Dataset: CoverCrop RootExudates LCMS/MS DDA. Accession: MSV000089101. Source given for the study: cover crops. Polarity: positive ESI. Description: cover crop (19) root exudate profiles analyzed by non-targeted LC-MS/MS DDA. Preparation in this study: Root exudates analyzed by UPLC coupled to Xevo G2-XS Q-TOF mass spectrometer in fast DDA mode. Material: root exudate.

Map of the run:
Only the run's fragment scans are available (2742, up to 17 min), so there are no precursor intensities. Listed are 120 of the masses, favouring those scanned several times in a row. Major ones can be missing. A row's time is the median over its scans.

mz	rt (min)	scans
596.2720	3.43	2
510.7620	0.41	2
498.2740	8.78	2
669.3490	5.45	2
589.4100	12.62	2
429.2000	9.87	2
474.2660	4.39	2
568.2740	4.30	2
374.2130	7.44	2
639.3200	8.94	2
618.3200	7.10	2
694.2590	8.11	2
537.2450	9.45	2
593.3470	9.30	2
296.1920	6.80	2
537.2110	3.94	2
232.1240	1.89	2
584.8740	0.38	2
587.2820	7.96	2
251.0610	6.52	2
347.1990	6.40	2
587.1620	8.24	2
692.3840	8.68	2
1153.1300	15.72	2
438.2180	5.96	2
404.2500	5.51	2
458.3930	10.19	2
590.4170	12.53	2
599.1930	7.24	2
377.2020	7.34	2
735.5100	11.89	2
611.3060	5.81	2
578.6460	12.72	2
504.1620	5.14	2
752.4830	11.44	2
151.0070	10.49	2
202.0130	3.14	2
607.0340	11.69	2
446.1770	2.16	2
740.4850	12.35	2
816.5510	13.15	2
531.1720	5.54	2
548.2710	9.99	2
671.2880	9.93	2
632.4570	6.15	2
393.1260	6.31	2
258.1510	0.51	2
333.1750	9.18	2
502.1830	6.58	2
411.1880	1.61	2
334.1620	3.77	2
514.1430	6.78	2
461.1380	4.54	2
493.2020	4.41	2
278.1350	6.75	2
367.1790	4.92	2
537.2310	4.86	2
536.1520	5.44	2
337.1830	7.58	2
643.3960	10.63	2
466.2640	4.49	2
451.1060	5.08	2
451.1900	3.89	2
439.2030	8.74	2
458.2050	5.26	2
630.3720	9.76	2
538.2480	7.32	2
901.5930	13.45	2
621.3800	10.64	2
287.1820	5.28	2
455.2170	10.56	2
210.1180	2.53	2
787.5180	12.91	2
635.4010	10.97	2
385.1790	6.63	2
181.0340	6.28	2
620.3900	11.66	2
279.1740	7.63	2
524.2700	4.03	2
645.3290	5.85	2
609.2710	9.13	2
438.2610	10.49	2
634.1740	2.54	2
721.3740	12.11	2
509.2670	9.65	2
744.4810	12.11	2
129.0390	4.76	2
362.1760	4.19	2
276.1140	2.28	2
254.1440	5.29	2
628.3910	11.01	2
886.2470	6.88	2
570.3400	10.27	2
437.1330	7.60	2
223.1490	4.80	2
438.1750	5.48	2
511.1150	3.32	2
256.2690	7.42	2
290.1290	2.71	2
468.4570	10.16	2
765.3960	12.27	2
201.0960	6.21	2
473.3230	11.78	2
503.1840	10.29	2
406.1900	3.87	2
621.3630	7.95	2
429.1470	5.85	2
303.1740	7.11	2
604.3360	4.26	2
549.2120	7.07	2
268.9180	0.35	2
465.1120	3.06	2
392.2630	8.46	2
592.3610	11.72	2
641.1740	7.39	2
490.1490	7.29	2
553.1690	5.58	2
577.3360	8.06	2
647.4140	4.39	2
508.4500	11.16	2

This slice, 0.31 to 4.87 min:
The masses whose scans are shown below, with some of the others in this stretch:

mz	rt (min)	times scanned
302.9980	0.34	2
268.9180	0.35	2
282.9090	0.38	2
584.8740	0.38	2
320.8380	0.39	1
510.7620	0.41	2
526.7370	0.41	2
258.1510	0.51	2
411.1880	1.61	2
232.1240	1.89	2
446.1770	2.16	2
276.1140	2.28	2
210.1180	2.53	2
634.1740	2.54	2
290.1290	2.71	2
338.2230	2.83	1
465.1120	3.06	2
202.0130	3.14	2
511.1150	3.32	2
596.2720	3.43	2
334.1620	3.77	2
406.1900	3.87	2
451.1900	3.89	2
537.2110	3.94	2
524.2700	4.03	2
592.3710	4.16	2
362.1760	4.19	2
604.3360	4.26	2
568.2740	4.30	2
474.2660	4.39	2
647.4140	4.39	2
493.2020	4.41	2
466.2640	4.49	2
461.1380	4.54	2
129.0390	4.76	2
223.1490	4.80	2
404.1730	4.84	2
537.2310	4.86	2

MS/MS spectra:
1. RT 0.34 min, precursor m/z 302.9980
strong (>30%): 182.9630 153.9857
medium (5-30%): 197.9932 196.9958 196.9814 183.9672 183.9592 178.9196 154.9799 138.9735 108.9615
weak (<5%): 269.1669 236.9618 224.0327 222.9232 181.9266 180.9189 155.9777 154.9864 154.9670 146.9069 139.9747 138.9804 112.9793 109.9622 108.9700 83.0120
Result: Reads as inorganic or metal-containing ion. Confidence 0.65.

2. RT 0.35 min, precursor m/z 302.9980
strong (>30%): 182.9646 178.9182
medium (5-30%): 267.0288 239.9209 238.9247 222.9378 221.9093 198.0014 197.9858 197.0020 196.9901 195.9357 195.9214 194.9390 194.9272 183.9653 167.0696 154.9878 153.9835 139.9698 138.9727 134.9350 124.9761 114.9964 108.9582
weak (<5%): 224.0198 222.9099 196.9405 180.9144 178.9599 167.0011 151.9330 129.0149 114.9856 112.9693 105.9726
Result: Reads as inorganic or metal-containing ion. Confidence 0.65.

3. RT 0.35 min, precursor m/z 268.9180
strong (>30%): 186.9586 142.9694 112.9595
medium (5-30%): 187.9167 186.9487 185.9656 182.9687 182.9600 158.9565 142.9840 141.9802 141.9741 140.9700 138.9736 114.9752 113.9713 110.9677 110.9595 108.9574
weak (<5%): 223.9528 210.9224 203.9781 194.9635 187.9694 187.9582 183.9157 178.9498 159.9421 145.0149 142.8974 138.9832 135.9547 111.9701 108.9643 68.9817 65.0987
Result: Reads as inorganic or metal-containing ion. Confidence 0.80.

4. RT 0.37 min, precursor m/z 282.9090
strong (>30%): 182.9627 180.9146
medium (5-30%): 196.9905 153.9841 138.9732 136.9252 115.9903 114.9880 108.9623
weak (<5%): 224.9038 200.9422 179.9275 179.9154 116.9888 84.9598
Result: Reads as inorganic or metal-containing ion. Confidence 0.80.

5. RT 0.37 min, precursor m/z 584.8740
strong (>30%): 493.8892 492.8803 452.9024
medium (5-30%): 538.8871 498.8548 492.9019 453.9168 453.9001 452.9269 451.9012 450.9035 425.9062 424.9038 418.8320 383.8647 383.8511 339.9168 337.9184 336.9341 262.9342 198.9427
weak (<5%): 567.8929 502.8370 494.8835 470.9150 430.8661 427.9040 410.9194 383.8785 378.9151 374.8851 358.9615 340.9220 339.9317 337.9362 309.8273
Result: Reads as inorganic or metal-containing ion. Confidence 0.65.

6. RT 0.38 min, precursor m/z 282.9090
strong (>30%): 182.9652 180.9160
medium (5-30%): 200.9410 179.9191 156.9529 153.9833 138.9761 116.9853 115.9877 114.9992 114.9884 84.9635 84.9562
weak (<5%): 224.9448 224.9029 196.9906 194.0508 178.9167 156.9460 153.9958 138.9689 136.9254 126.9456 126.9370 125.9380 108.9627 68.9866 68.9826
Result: Reads as inorganic or metal-containing ion. Confidence 0.80.

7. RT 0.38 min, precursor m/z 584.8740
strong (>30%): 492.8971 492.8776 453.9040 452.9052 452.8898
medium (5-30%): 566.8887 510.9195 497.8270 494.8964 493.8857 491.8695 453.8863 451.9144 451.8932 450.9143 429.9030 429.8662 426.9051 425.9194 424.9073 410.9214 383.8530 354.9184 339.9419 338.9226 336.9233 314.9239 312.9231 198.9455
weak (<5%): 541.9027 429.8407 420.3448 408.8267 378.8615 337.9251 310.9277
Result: Reads as inorganic or metal-containing ion. Confidence 0.65.

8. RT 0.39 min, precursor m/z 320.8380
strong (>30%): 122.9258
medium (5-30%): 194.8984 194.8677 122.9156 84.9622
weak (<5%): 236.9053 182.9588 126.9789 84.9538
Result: Reads as inorganic or metal-containing ion. Confidence 0.65.

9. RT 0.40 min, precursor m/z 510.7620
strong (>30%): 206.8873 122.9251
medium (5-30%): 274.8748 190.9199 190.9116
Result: Reads as inorganic or metal-containing ion. Confidence 0.80.

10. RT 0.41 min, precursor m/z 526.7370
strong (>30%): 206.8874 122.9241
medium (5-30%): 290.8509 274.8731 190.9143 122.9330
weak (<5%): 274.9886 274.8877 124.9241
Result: Reads as inorganic or metal-containing ion. Confidence 0.80.

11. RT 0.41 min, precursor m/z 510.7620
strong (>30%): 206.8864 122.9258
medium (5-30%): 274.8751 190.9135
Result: Reads as inorganic or metal-containing ion. Confidence 0.80.

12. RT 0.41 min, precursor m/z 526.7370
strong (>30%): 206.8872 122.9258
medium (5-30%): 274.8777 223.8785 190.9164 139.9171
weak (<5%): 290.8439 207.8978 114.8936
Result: Reads as inorganic or metal-containing ion. Confidence 0.80.

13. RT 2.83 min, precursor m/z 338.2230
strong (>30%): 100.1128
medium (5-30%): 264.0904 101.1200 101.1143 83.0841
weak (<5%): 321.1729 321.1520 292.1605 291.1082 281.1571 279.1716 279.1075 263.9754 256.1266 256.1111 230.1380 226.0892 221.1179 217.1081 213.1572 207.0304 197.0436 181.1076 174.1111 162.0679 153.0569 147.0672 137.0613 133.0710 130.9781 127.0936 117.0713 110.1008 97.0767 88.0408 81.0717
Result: Ion C21H28N3O+, likely [M+H]+ of C21H27N3O; structure open. Confidence 0.90.
Assigned peaks: 83.0841: C6H11+; 100.1128: C6H14N+
Chance of each structure for C21H27N3O [M+H]+: Metodesnitazene, CCN(CC)CCn1c(Cc2ccc(OC)cc2)nc2ccccc21: 0.49; CCN(CC)CCn1c(Cc2cccc(OC)c2)nc2ccccc21: 0.05; other: 0.46

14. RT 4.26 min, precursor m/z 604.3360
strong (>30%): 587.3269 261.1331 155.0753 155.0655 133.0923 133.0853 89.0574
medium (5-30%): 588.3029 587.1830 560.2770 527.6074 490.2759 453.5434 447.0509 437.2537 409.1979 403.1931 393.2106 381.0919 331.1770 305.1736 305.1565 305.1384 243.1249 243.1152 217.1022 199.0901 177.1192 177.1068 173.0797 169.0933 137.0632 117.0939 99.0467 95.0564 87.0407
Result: Ion formula probably C29H50NO12+.

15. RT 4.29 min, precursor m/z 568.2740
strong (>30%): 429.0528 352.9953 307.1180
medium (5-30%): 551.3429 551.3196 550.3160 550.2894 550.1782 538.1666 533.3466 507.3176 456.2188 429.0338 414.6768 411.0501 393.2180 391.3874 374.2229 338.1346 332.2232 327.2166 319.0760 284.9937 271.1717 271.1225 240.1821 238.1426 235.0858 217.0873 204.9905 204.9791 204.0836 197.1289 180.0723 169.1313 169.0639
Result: Ion formula probably C24H38N7O9+. This spectrum alone may not be enough to confirm it.

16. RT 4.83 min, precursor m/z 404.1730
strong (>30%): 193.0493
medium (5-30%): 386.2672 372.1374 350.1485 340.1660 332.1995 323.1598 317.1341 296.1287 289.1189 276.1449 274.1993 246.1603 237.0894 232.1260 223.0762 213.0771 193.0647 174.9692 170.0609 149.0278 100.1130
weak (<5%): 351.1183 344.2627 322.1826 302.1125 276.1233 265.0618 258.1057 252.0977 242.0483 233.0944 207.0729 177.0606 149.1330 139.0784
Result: Ion formula probably C21H26NO7+. Confidence 0.58.
Assigned peaks: 100.1130: C6H14N+; 149.1330: C11H17+; 170.0609: C11H8NO+; 193.0493: C10H9O4+; 193.0647: C14H9O+; 213.0771: C10H13O5+; 223.0762: C15H11O2+; 237.0894: C16H13O2+; 276.1233: C15H18NO4+; 296.1287: C18H18NO3+

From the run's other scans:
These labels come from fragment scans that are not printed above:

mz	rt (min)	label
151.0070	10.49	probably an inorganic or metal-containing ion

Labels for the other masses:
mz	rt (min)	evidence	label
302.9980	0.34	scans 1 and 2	probably an inorganic or metal-containing ion
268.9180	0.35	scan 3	probably an inorganic or metal-containing ion
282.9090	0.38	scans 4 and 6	probably an inorganic or metal-containing ion
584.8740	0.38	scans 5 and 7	probably an inorganic or metal-containing ion
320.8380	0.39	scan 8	probably an inorganic or metal-containing ion
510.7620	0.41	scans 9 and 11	probably an inorganic or metal-containing ion
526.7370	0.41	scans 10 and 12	probably an inorganic or metal-containing ion
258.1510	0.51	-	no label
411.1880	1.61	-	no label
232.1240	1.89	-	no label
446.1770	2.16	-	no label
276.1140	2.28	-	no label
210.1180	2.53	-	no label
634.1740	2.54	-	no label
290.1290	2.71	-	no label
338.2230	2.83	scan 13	probably C21H27N3O [M+H]+
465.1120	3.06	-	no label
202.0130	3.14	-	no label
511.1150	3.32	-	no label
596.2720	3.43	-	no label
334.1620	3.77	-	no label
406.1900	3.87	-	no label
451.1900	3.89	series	likely a PEG-type polymer or detergent, one of a series with steps of C2H4O
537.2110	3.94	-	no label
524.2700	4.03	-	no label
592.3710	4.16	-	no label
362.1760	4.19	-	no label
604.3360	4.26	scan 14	tentatively C29H50NO12+
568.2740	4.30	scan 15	tentatively C24H38N7O9+
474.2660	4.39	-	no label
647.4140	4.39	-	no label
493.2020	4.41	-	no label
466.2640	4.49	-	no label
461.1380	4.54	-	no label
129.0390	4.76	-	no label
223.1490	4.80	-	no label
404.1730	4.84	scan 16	tentatively C21H26NO7+
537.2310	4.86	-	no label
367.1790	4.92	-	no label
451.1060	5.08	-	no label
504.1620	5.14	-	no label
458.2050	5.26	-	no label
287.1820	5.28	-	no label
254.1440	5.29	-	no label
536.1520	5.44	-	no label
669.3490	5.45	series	likely a PEG-type polymer or detergent, one of a series with steps of C2H4O
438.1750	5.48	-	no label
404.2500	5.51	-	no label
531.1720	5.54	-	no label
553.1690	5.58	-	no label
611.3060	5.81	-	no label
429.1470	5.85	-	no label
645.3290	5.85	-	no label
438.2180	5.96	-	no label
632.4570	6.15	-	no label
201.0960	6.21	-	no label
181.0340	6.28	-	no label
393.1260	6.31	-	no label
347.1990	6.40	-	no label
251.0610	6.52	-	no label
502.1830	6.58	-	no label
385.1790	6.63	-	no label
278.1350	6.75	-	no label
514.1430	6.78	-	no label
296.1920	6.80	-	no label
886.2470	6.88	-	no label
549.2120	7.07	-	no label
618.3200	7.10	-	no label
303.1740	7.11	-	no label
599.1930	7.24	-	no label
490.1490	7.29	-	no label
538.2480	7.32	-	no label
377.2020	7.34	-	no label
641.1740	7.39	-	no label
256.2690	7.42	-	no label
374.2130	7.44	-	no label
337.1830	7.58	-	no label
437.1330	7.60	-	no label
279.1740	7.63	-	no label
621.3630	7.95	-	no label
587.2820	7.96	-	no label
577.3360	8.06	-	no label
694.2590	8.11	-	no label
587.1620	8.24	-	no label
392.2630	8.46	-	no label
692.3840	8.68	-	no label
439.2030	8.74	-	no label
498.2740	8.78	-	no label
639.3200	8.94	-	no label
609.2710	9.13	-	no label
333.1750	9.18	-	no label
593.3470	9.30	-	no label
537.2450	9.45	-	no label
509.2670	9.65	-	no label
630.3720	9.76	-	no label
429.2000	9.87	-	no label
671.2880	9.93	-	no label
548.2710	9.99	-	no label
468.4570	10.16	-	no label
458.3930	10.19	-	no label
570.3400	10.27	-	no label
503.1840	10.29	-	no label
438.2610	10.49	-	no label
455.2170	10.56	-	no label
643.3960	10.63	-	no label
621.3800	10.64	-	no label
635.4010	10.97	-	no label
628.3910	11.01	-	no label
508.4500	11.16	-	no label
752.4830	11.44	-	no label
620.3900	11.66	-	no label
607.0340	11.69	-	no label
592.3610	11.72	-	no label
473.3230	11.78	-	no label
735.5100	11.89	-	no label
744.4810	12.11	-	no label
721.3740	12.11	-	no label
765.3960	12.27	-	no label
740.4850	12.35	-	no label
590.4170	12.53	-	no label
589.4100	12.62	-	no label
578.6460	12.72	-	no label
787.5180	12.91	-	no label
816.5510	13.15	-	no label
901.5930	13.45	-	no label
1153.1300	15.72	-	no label